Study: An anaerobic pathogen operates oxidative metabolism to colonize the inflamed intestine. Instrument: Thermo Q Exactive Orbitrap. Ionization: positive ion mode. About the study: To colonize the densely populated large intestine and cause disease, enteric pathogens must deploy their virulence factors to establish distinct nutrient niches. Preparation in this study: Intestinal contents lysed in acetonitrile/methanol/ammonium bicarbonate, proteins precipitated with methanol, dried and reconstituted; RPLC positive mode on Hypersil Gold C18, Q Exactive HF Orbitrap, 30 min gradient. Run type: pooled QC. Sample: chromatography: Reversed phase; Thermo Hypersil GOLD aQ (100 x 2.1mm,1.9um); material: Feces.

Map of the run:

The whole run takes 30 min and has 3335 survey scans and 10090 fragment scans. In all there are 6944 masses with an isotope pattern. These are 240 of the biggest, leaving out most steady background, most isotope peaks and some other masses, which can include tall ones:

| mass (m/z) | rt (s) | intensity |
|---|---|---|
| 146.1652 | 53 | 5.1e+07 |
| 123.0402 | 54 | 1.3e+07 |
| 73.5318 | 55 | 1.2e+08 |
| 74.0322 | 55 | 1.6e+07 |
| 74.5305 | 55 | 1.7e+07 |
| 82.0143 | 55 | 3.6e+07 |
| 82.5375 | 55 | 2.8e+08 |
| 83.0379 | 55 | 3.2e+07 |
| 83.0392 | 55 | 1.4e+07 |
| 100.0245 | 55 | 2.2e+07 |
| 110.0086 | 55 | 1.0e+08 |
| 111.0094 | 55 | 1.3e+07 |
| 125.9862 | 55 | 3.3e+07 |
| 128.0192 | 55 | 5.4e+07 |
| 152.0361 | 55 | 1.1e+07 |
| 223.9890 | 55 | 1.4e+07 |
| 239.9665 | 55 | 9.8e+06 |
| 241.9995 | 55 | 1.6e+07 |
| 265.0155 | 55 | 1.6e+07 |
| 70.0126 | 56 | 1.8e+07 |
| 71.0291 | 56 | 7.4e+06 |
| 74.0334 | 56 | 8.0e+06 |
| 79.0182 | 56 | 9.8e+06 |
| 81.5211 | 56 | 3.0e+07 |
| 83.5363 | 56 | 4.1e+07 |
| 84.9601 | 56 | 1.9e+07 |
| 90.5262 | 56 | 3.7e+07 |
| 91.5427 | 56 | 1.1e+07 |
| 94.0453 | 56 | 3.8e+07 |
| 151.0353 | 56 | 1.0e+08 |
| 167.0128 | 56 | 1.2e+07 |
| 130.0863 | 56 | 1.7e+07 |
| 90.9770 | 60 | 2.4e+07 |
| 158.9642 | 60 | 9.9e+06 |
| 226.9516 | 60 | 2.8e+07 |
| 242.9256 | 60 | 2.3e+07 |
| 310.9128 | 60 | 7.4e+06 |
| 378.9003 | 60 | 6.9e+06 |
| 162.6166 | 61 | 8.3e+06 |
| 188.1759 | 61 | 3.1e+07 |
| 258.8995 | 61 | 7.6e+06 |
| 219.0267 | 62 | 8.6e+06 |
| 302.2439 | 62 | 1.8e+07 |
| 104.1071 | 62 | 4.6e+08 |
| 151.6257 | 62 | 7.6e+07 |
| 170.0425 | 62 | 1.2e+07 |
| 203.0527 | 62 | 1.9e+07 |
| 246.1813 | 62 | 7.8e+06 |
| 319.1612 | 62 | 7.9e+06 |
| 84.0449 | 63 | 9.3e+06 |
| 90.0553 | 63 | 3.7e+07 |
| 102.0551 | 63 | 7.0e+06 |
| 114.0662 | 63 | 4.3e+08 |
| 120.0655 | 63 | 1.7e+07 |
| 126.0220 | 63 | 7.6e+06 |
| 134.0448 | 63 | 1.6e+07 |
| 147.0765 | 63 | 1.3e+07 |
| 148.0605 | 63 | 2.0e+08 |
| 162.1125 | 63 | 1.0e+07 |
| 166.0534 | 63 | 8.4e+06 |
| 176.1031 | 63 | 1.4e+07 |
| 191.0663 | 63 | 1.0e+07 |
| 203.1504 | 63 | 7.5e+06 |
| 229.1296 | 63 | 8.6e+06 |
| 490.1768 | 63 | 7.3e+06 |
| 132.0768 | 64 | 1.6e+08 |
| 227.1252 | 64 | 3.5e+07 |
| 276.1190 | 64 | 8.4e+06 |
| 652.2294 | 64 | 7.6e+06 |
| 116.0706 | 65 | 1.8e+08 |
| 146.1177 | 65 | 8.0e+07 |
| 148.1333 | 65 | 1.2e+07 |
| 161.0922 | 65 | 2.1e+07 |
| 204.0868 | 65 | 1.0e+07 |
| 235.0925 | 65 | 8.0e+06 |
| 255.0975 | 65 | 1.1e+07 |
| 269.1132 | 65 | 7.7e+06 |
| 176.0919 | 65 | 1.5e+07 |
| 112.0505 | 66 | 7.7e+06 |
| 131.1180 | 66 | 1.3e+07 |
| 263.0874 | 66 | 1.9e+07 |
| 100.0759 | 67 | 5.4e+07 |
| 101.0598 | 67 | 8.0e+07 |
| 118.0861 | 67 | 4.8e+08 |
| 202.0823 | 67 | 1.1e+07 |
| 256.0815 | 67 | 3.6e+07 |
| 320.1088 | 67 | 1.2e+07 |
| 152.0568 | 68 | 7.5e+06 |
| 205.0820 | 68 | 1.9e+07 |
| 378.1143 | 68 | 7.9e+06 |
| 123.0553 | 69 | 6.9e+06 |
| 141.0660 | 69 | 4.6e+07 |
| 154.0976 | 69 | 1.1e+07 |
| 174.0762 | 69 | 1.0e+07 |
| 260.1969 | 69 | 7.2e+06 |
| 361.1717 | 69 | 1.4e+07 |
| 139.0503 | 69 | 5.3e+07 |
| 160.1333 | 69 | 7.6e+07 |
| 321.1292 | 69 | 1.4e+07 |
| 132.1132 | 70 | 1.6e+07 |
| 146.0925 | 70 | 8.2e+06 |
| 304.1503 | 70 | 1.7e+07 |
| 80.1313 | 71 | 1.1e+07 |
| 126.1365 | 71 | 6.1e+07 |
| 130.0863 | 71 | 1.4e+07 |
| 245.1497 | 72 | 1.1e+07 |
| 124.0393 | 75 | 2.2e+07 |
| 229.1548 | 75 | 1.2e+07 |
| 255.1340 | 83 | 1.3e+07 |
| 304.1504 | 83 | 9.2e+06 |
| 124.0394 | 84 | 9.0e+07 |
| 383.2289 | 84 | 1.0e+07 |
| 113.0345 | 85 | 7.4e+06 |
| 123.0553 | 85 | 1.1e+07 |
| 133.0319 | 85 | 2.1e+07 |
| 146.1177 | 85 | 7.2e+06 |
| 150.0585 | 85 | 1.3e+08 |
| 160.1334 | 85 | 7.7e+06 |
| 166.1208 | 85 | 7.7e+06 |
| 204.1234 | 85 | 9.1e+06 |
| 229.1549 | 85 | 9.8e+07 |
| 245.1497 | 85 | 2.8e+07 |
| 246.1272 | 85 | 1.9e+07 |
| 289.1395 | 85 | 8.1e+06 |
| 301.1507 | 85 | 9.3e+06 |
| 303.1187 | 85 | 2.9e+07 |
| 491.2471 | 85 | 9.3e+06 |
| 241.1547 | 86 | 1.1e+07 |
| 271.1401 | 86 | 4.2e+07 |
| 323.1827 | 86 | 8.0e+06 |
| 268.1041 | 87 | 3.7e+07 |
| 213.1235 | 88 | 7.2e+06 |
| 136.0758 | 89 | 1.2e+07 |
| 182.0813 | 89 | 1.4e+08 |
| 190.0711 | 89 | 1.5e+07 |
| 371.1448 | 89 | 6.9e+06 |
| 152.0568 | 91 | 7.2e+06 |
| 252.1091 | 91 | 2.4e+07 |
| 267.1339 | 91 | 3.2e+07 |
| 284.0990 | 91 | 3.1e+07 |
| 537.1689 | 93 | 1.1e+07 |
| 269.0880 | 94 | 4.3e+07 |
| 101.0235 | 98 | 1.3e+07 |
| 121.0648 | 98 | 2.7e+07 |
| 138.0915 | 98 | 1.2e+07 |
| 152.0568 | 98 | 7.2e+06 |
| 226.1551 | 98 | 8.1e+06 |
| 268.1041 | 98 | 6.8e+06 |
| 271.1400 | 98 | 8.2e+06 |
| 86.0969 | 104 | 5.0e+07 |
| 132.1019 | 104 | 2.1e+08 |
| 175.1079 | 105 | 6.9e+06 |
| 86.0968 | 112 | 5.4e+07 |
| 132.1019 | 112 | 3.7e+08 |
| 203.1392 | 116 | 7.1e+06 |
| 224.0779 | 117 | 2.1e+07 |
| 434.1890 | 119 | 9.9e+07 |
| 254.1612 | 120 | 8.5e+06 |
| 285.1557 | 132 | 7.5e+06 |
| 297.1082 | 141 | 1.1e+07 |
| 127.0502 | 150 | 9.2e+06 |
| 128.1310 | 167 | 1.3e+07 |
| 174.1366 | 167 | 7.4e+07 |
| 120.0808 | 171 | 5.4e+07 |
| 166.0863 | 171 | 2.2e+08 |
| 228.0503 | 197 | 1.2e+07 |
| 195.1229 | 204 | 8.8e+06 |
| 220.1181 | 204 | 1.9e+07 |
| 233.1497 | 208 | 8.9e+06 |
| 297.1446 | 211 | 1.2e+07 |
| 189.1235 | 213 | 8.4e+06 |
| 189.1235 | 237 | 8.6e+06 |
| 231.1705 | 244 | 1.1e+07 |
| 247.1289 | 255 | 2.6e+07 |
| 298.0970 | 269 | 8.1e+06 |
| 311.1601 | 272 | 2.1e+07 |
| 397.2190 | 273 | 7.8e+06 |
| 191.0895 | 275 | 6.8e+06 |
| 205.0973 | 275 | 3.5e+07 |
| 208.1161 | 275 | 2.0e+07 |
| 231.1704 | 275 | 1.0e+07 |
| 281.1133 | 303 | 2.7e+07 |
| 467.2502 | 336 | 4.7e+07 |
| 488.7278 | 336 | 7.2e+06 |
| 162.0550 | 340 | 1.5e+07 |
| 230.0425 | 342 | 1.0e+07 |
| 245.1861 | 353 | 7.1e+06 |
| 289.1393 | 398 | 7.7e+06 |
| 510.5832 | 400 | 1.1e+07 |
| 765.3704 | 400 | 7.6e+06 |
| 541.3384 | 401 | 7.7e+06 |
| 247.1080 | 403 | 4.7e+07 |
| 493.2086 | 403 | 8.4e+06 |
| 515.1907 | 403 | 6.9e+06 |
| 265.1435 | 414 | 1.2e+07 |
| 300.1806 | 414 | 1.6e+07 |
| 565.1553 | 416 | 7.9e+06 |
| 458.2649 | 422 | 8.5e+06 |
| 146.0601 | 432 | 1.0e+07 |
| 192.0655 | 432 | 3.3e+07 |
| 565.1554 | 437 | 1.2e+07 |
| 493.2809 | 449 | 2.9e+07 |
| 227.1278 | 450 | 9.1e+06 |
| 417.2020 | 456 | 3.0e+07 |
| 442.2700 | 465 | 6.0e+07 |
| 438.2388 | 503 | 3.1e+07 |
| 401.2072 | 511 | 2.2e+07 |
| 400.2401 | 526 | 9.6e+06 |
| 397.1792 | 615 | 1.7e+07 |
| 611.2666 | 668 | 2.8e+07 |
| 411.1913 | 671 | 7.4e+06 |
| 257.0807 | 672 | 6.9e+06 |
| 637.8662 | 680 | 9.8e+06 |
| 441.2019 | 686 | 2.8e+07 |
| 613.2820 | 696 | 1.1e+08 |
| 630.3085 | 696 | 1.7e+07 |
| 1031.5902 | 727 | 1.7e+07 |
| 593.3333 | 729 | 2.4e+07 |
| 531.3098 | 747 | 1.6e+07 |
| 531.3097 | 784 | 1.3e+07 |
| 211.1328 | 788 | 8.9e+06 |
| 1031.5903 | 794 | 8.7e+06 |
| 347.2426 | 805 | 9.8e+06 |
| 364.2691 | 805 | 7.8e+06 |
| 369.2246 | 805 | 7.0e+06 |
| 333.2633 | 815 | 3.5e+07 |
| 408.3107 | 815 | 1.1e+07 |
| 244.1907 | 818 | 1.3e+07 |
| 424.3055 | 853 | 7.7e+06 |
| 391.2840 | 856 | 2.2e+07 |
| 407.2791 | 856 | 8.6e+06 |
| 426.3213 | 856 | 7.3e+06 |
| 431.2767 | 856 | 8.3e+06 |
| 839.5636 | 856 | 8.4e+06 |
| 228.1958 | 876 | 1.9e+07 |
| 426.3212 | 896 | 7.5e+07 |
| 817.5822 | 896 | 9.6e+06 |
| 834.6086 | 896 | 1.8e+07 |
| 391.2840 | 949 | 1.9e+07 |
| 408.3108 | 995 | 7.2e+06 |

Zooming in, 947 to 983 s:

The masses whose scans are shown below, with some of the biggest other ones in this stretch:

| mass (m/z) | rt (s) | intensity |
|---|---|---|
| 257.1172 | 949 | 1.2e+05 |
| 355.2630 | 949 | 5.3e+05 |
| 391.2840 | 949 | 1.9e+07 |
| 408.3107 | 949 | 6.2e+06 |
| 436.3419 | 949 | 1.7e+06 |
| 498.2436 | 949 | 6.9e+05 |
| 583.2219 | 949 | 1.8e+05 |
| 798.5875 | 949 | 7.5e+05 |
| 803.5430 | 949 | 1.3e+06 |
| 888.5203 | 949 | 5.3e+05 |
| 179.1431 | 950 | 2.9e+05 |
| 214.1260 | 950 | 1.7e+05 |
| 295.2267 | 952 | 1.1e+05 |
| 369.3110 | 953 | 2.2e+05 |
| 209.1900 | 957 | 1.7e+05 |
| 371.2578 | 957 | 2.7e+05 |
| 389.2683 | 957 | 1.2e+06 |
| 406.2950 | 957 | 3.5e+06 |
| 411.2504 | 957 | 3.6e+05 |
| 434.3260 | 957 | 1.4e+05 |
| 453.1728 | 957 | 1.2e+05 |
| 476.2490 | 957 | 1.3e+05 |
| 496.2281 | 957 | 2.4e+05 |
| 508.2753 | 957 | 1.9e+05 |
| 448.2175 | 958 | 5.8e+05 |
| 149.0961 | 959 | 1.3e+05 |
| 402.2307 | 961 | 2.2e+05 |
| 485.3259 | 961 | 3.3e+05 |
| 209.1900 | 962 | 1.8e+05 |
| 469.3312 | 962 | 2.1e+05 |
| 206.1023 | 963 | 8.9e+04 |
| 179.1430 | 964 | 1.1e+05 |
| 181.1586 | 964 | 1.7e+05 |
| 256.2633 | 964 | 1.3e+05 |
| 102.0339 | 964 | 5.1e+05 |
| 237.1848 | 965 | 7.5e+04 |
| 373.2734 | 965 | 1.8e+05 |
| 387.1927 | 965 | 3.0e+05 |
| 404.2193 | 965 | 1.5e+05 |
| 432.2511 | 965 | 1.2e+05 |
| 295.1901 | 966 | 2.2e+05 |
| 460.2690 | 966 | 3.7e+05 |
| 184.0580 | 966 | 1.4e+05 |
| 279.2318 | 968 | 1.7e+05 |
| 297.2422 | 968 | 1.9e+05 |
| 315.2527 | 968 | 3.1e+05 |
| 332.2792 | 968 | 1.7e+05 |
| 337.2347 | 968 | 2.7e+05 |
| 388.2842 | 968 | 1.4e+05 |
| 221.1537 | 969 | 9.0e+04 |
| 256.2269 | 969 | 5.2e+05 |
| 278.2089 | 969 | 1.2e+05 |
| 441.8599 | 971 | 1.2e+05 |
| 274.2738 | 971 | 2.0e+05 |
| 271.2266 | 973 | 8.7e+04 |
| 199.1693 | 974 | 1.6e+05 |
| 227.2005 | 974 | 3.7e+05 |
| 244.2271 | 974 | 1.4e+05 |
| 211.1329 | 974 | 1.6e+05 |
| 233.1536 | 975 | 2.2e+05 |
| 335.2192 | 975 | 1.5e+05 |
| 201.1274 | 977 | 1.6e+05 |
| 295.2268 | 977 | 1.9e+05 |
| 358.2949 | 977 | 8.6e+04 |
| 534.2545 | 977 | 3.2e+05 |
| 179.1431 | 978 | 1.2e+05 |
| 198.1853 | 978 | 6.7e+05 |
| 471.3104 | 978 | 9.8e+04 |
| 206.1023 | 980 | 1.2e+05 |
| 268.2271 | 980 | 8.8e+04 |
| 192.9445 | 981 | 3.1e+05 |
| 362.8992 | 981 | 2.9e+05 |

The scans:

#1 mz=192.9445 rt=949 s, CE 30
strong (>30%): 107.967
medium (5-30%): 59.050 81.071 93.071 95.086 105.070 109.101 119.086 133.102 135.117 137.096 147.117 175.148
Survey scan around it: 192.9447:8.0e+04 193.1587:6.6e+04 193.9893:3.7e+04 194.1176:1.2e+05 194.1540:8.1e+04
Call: No annotation.

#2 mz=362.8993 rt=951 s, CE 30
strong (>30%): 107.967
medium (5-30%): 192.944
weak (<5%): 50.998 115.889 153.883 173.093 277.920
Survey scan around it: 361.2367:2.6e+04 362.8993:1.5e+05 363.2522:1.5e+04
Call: Probably not a sample metabolite as such: salt cluster ion, N4O12Na5+.

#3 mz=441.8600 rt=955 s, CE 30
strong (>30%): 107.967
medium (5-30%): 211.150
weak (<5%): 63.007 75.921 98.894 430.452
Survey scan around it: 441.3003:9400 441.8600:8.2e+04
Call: Likely inorganic or metal-containing ion.

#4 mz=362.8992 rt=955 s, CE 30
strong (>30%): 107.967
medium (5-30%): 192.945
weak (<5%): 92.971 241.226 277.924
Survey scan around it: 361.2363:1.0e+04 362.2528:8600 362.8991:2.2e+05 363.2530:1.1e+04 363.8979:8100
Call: Probably not a sample metabolite as such: salt cluster ion, N4O12Na5+.

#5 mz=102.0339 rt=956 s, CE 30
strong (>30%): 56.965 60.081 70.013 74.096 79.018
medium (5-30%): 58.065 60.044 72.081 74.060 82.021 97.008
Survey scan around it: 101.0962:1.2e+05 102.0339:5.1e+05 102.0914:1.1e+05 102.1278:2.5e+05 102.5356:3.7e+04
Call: No confident match or formula.

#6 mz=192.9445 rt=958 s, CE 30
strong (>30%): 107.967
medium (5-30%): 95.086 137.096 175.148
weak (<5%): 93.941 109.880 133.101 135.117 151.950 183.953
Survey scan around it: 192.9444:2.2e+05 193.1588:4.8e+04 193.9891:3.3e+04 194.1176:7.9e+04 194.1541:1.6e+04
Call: Unknown.

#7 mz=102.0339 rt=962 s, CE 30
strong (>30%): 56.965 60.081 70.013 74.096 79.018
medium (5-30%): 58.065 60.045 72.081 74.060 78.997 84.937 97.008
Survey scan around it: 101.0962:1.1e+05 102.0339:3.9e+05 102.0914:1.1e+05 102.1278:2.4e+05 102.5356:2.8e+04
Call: Not annotated. The spectrum may be mixed.

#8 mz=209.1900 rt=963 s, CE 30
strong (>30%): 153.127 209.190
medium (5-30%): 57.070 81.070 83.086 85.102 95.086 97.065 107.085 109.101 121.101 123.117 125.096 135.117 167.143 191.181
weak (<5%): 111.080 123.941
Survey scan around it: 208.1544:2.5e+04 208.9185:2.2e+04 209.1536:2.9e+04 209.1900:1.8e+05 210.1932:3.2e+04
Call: Ion formula C14H25O+; adduct and structure open.
Peak formulas, by exact mass: 209.190 C14H25O+ (precursor); 191.181 C14H23+ loss of H2O; 167.143 C11H19O+ loss of C3H6; 153.127 C10H17O+ loss of C4H8; 135.117 C10H15+ loss of C4H10O; 125.096 C8H13O+ loss of C6H12; 123.117 C9H15+ loss of C5H10O; 121.101 C9H13+ loss of C5H12O; 111.080 C7H11O+ loss of C7H14; 109.101 C8H13+; 107.085 C8H11+; 97.065 C6H9O+; 95.086 C7H11+; 85.102 C6H13+; 83.086 C6H11+; 81.070 C6H9+; 57.070 C4H9+

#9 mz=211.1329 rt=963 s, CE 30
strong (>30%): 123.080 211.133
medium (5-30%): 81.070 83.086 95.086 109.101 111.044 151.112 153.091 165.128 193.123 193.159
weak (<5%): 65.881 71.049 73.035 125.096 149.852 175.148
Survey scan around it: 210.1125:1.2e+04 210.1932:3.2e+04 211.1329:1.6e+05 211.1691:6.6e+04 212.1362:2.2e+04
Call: Ion formula C12H19O3+; adduct and structure open.
Peak formulas, by exact mass: 211.133 C12H19O3+ (precursor); 193.123 C12H17O2+ loss of H2O; 165.128 C11H17O+ loss of CH2O2; 153.091 C9H13O2+ loss of C3H6O; 151.112 C10H15O+ loss of C2H4O2; 125.096 C8H13O+ loss of C4H6O2; 123.080 C8H11O+ loss of C4H8O2; 111.044 C6H7O2+; 109.101 C8H13+; 95.086 C7H11+; 83.086 C6H11+; 81.070 C6H9+; 71.049 C4H7O+

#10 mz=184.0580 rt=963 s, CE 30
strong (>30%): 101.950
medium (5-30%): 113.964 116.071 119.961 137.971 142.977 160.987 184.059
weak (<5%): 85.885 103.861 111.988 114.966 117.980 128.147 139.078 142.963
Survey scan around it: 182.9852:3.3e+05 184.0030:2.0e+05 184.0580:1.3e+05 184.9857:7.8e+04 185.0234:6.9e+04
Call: Likely inorganic or metal-containing ion. The spectrum may be mixed.

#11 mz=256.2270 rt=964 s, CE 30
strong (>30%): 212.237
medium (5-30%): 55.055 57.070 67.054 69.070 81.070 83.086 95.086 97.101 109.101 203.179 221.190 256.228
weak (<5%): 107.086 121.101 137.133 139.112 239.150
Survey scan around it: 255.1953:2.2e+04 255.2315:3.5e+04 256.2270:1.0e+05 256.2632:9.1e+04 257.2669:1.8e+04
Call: Ion formula C15H30NO2+; adduct and structure open.
Peak formulas, by exact mass: 256.228 C15H30NO2+ (precursor); 221.190 C15H25O+ loss of H2O + NH3; 212.237 C14H30N+ loss of CO2; 203.179 C15H23+ loss of 2 H2O + NH3; 139.112 C9H15O+; 121.101 C9H13+; 109.101 C8H13+; 107.086 C8H11+; 97.101 C7H13+; 95.086 C7H11+; 83.086 C6H11+; 81.070 C6H9+; 69.070 C5H9+; 67.054 C5H7+; 57.070 C4H9+; 55.055 C4H7+

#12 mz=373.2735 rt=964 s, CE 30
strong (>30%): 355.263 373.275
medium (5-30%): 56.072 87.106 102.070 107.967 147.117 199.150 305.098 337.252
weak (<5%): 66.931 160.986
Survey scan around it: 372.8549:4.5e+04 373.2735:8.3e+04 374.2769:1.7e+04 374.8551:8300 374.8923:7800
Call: Likely formula C24H36O3 ([M+H]+, ion C24H37O3+). Likely class: Steroids and steroid derivatives.
Peak formulas, by exact mass: 373.275 C24H37O3+ (precursor); 355.263 C24H35O2+ loss of H2O; 337.252 C24H33O+ loss of 2 H2O; 147.117 C11H15+
Chance of each structure for C24H40O5 [M+H-2H2O]+: cholic acid, CC(CCC(=O)O)C1CCC2C3C(O)CC4CC(O)CCC4(C)C3CC(O)C12C (18%); not listed (82%)

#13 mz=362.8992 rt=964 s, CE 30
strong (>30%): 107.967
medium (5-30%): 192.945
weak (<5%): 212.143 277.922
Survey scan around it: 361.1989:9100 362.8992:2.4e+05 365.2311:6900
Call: Probably not a sample metabolite as such: salt cluster ion, N4O12Na5+.

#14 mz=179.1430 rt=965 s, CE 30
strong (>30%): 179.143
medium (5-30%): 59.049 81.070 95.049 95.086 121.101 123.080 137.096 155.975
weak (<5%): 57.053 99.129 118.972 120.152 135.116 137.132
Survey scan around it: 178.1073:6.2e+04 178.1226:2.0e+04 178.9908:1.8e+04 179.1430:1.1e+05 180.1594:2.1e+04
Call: Ion formula C12H19O+; adduct and structure open.
Peak formulas, by exact mass: 179.143 C12H19O+ (precursor); 137.132 C10H17+ loss of C2H2O; 137.096 C9H13O+ loss of C3H6; 123.080 C8H11O+ loss of C4H8; 121.101 C9H13+ loss of C3H6O; 95.086 C7H11+ loss of C5H8O; 95.049 C6H7O+ loss of C6H12; 81.070 C6H9+ loss of C6H10O; 59.049 C3H7O+
Chance of each structure for C12H18O [M+H]+: 3,5,5-trimethyl-4-propan-2-ylidenecyclohex-2-en-1-one, CC1=CC(=O)CC(C)(C)C1=C(C)C (6%); 1,5-dimethyl-7-methylidenebicyclo[3.3.1]nonan-3-one, C=C1CC2(C)CC(=O)CC(C)(C1)C2 (4%); 1-(6,6-dimethyl-2-bicyclo[3.1.1]hept-2-enyl)propan-2-one, CC(=O)CC1=CCC2CC1C2(C)C (3%); 1-(3,5,5-trimethylcyclohex-2-en-1-ylidene)propan-2-one, CC(=O)C=C1C=C(C)CC(C)(C)C1 (3%); CC(=O)CC1=C(C)C=CCC1(C)C (in silico) (3%); not listed (81%)

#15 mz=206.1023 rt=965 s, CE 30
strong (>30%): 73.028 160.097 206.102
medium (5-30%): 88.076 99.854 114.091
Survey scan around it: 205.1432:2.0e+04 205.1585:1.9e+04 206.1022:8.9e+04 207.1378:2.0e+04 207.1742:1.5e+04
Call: Likely formula C8H15NO5 ([M+H]+, ion C8H16NO5+). Likely class: Carboxylic acids and derivatives.
Peak formulas, by exact mass: 206.102 C8H16NO5+ (precursor); 160.097 C7H14NO3+ loss of CH2O2; 114.091 C6H12NO+ loss of C2H4O4; 88.076 C4H10NO+; 73.028 C3H5O2+
Chance of each structure for C8H15NO5 [M+H]+: O=COCCN(CCO)CCOC=O (in silico) (12%); not listed (88%)

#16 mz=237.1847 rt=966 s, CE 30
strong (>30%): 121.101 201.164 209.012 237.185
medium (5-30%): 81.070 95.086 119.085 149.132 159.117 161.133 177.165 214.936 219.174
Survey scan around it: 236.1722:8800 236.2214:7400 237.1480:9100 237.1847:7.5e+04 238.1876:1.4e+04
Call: Likely formula C15H24O2 ([M+H]+, ion C15H25O2+).
Peak formulas, by exact mass: 237.185 C15H25O2+ (precursor); 219.174 C15H23O+ loss of H2O; 201.164 C15H21+ loss of 2 H2O; 177.165 C13H21+ loss of C2H4O2; 161.133 C12H17+ loss of C3H8O2; 159.117 C12H15+; 149.132 C11H17+ loss of C4H8O2; 121.101 C9H13+; 119.085 C9H11+; 95.086 C7H11+; 81.070 C6H9+

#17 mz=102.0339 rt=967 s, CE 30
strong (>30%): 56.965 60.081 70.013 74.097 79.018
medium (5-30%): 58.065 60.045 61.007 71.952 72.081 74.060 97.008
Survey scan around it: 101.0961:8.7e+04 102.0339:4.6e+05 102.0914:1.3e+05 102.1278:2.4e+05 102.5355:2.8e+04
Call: Not annotated. The spectrum may be mixed.

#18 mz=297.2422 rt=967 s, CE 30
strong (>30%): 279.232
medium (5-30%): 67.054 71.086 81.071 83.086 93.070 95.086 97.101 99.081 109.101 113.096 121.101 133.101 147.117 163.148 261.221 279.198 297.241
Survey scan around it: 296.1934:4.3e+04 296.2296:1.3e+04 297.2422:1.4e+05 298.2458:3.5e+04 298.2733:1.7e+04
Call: Ion formula C18H33O3+; adduct and structure open.
Peak formulas, by exact mass: 297.241 C18H33O3+ (precursor); 279.232 C18H31O2+ loss of H2O; 261.221 C18H29O+ loss of 2 H2O; 163.148 C12H19+; 147.117 C11H15+; 133.101 C10H13+; 121.101 C9H13+; 113.096 C7H13O+; 109.101 C8H13+; 99.081 C6H11O+; 97.101 C7H13+; 95.086 C7H11+; 93.070 C7H9+; 83.086 C6H11+; 81.071 C6H9+; 71.086 C5H11+; 67.054 C5H7+

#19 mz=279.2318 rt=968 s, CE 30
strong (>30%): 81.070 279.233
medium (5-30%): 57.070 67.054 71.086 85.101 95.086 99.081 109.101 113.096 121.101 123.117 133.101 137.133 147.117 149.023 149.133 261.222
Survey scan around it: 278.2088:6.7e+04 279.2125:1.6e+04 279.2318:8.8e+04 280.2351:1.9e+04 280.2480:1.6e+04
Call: Comes out with scan 18, whose fragments include this mass, so it may be a piece formed before the scan. Without that clue: Ion formula C18H31O2+; adduct and structure open.
Peak formulas, by exact mass: 279.233 C18H31O2+ (precursor); 261.222 C18H29O+ loss of H2O; 149.133 C11H17+; 147.117 C11H15+; 137.133 C10H17+; 133.101 C10H13+; 123.117 C9H15+; 121.101 C9H13+; 113.096 C7H13O+; 109.101 C8H13+; 99.081 C6H11O+; 95.086 C7H11+; 85.101 C6H13+; 81.070 C6H9+; 71.086 C5H11+; 67.054 C5H7+; 57.070 C4H9+

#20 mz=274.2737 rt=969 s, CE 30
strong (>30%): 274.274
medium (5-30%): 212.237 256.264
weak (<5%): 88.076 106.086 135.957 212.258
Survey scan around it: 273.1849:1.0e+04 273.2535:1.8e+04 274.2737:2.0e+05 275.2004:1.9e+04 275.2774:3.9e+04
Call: Tentatively Lauryldiethanolamine, CCCCCCCCCCCCN(CCO)CCO or a related isomer (C16H35NO2, [M+H]+). Likely class: Organonitrogen compounds.
Peak formulas, by exact mass: 274.274 C16H36NO2+ (precursor); 256.264 C16H34NO+ loss of H2O; 212.237 C14H30N+ loss of C2H6O2; 106.086 C4H12NO2+; 88.076 C4H10NO+

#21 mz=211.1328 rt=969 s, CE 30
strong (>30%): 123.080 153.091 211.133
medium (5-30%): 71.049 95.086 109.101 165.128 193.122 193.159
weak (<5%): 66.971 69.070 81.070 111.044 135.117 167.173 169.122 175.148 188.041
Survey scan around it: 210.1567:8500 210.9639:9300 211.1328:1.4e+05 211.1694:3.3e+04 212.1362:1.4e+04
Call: Ion formula C12H19O3+; adduct and structure open.
Peak formulas, by exact mass: 211.133 C12H19O3+ (precursor); 193.122 C12H17O2+ loss of H2O; 169.122 C10H17O2+ loss of C2H2O; 165.128 C11H17O+ loss of CH2O2; 153.091 C9H13O2+ loss of C3H6O; 135.117 C10H15+ loss of C2H4O3; 123.080 C8H11O+ loss of C4H8O2; 111.044 C6H7O2+; 109.101 C8H13+; 95.086 C7H11+; 81.070 C6H9+; 71.049 C4H7O+; 69.070 C5H9+

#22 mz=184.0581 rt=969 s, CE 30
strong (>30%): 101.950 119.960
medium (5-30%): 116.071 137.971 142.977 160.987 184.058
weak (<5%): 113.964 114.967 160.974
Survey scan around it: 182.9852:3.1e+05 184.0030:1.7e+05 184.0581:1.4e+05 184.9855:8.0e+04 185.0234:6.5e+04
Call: Likely inorganic or metal-containing ion. The spectrum may be mixed.

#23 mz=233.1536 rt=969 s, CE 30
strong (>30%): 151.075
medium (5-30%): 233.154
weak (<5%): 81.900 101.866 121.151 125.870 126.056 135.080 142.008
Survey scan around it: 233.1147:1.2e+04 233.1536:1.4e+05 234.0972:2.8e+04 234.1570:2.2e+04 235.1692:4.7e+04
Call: Ion formula C15H21O2+; adduct and structure open.
Peak formulas, by exact mass: 233.154 C15H21O2+ (precursor); 151.075 C9H11O2+ loss of C6H10

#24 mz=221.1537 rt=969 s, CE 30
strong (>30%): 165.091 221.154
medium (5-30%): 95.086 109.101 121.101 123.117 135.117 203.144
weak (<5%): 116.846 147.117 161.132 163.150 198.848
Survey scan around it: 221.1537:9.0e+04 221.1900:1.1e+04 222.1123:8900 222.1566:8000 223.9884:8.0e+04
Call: Ion formula C14H21O2+; adduct and structure open.
Peak formulas, by exact mass: 221.154 C14H21O2+ (precursor); 203.144 C14H19O+ loss of H2O; 165.091 C10H13O2+ loss of C4H8; 161.132 C12H17+ loss of C2H4O2; 147.117 C11H15+ loss of C3H6O2; 135.117 C10H15+ loss of C4H6O2; 123.117 C9H15+ loss of C5H6O2; 121.101 C9H13+; 109.101 C8H13+; 95.086 C7H11+

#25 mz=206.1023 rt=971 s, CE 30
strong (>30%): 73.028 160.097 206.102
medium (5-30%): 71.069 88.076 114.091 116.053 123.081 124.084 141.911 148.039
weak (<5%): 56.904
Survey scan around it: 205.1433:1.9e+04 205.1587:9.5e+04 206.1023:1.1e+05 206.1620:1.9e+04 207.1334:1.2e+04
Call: Likely formula C8H15NO5 ([M+H]+, ion C8H16NO5+). Likely class: Carboxylic acids and derivatives.
Peak formulas, by exact mass: 206.102 C8H16NO5+ (precursor); 160.097 C7H14NO3+ loss of CH2O2; 114.091 C6H12NO+ loss of C2H4O4; 88.076 C4H10NO+; 73.028 C3H5O2+
Chance of each structure for C8H15NO5 [M+H]+: O=COCCN(CCO)CCOC=O (in silico) (12%); not listed (88%)

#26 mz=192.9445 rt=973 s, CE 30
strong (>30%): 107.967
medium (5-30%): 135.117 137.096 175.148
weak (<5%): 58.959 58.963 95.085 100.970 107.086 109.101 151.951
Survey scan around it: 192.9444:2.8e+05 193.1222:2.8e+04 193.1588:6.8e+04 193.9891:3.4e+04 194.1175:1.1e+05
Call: No annotation.

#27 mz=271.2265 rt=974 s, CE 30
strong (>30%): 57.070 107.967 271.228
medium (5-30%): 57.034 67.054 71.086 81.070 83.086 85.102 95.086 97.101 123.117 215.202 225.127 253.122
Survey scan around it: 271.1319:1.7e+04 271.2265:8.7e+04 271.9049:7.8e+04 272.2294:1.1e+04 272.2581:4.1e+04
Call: Ion formula probably C16H31O3+.
Peak formulas, by exact mass: 271.228 C16H31O3+ (precursor); 215.202 C13H27O2+ loss of C3H4O; 123.117 C9H15+; 97.101 C7H13+; 95.086 C7H11+; 85.102 C6H13+; 83.086 C6H11+; 81.070 C6H9+; 71.086 C5H11+; 67.054 C5H7+; 57.070 C4H9+; 57.034 C3H5O+

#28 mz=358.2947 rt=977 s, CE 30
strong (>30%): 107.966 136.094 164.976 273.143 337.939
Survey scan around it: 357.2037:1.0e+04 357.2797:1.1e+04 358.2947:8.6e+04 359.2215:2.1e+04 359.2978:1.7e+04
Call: Ion formula probably C20H40NO4+. A better scan would help confirm this. Some main peaks are unassigned, so the spectrum may be mixed.

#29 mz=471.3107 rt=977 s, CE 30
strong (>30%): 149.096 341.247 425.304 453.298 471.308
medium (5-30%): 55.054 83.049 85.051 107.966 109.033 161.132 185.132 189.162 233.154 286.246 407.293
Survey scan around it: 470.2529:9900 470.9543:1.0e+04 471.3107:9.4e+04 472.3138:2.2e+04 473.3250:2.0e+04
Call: Ranked ion formulas (unconfirmed): C23H44N4O4P+ 0.55. If right, neutral C23H43N4O4P, [M+H]+. Assuming C23H44N4O4P+: fragment formulas: 453.298 C23H42N4O3P+, 185.132 C14H17+, 161.132 C12H17+, 149.096 C10H13O+, 83.049 C5H7O+, 55.054 C4H7+.

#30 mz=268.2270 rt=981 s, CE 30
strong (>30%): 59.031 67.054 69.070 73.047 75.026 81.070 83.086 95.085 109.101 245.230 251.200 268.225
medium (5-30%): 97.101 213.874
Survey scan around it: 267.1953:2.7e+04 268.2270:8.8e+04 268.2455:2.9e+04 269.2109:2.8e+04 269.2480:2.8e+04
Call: Ion formula C16H30NO2+; adduct and structure open.
Peak formulas, by exact mass: 268.225 C16H30NO2+ (precursor); 251.200 C16H27O2+ loss of NH3; 109.101 C8H13+; 97.101 C7H13+; 95.085 C7H11+; 83.086 C6H11+; 81.070 C6H9+; 69.070 C5H9+; 67.054 C5H7+

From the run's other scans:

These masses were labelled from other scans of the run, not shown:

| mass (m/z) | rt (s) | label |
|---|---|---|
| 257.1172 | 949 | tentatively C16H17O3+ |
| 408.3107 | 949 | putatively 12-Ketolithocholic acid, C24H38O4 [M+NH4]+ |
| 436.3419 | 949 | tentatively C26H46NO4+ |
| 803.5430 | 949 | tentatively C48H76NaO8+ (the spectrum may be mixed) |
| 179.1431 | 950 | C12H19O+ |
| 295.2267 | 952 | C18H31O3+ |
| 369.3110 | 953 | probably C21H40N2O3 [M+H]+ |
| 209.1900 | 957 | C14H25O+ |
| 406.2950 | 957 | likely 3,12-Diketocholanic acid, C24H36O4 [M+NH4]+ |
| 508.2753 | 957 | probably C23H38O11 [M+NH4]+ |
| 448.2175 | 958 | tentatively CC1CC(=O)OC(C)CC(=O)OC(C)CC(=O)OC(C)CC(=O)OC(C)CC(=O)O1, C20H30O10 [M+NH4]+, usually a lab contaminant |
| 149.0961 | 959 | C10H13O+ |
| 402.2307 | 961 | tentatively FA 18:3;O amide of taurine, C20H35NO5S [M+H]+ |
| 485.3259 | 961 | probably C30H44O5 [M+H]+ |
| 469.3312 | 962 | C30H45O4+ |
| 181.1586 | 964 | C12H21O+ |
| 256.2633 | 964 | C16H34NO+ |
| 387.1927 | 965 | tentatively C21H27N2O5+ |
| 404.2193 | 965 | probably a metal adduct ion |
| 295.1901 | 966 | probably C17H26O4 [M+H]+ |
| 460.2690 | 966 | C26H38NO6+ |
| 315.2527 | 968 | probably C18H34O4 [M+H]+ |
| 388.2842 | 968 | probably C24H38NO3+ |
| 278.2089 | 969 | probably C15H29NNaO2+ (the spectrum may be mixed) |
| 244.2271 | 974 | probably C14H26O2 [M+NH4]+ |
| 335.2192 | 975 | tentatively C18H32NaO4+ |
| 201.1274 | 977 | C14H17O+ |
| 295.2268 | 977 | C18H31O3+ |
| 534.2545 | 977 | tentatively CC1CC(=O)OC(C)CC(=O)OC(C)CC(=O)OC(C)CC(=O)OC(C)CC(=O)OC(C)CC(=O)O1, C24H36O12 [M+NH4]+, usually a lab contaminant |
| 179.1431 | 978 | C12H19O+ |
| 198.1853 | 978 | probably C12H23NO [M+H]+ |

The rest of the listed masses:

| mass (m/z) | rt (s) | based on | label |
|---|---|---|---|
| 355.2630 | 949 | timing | probably [M+H-2H2O]+ of the molecule that gives 408.3107 (putatively 12-Ketolithocholic acid) |
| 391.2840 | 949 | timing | probably [M+H]+ of the molecule that gives 408.3107 (putatively 12-Ketolithocholic acid) |
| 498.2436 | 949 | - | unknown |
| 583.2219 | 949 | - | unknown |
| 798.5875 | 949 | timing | probably [2M+NH4]+ of the molecule that gives 408.3107 (putatively 12-Ketolithocholic acid) |
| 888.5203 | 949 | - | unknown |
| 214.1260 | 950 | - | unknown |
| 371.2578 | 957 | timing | probably [M+H-H2O]+ of the molecule that gives 406.2950 (likely 3,12-Diketocholanic acid) |
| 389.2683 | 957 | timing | probably [M+H]+ of the molecule that gives 406.2950 (likely 3,12-Diketocholanic acid) |
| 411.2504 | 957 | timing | probably [M+Na]+ of the molecule that gives 406.2950 (likely 3,12-Diketocholanic acid) |
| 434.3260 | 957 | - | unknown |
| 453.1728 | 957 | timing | probably [M+Na]+ of the molecule that gives 448.2175 (C20H30O10), usually a lab contaminant |
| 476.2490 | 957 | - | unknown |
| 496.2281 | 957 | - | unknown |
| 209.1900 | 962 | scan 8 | C14H25O+ |
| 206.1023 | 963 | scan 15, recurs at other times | probably C8H15NO5 [M+H]+ (perhaps background, or a peak's tail) |
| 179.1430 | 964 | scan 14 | C12H19O+ |
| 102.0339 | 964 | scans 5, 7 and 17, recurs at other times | unknown (perhaps background, or a peak's tail) |
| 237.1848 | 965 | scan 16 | probably C15H24O2 [M+H]+ |
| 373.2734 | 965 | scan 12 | probably C24H36O3 [M+H]+ |
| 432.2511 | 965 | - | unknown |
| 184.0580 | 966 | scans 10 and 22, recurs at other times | probably an inorganic or metal-containing ion (perhaps background, or a peak's tail) |
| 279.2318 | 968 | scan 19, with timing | probably [M+H-2H2O]+ of the molecule that gives 315.2527 (C18H34O4) |
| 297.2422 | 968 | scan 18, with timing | probably [M+H-H2O]+ of the molecule that gives 315.2527 (C18H34O4) |
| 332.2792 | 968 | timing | probably [M+NH4]+ of the molecule that gives 315.2527 (C18H34O4) |
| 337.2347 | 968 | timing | probably [M+Na]+ of the molecule that gives 315.2527 (C18H34O4) |
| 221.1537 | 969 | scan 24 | C14H21O2+ |
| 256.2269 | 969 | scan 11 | C15H30NO2+ |
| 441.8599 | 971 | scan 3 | probably an inorganic or metal-containing ion |
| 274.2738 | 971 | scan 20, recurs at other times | tentatively Lauryldiethanolamine or an isomer, C16H35NO2 [M+H]+, usually a lab contaminant (perhaps background, or a peak's tail) |
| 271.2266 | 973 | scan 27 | tentatively C16H31O3+ |
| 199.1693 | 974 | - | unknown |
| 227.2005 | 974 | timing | probably [M+H]+ of the molecule that gives 244.2271 (C14H26O2) |
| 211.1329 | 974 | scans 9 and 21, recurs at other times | C12H19O3+ (perhaps background, or a peak's tail) |
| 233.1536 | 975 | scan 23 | C15H21O2+ |
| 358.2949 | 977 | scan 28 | tentatively C20H40NO4+ (the spectrum may be mixed) |
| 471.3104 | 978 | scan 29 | unknown |
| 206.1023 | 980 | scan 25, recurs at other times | probably C8H15NO5 [M+H]+ (perhaps background, or a peak's tail) |
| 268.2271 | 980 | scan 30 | C16H30NO2+ |
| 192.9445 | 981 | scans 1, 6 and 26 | unknown |
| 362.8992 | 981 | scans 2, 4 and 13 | probably a salt cluster ion |

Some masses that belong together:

- At 949 s, 4 masses probably come from one molecule, putatively 12-Ketolithocholic acid (C24H38O4): 408.3107 [M+NH4]+, 391.2840 [M+H]+, 355.2630 [M+H-2H2O]+ and 798.5875 [2M+NH4]+.
- At 957 s, 4 masses probably come from one molecule, likely 3,12-Diketocholanic acid (C24H36O4): 406.2950 [M+NH4]+, 389.2683 [M+H]+, 411.2504 [M+Na]+ and 371.2578 [M+H-H2O]+.
- At 958 s, 2 masses probably come from one molecule, tentatively CC1CC(=O)OC(C)CC(=O)OC(C)CC(=O)OC(C)CC(=O)OC(C)CC(=O)O1 (C20H30O10), usually a lab contaminant: 448.2175 [M+NH4]+ and 453.1728 [M+Na]+.
- At 968 s, 5 masses probably come from one molecule, C18H34O4: 315.2527 [M+H]+, 337.2347 [M+Na]+, 332.2792 [M+NH4]+, 297.2422 [M+H-H2O]+ and 279.2318 [M+H-2H2O]+.
- At 974 s, 2 masses probably come from one molecule, C14H26O2: 244.2271 [M+NH4]+ and 227.2005 [M+H]+.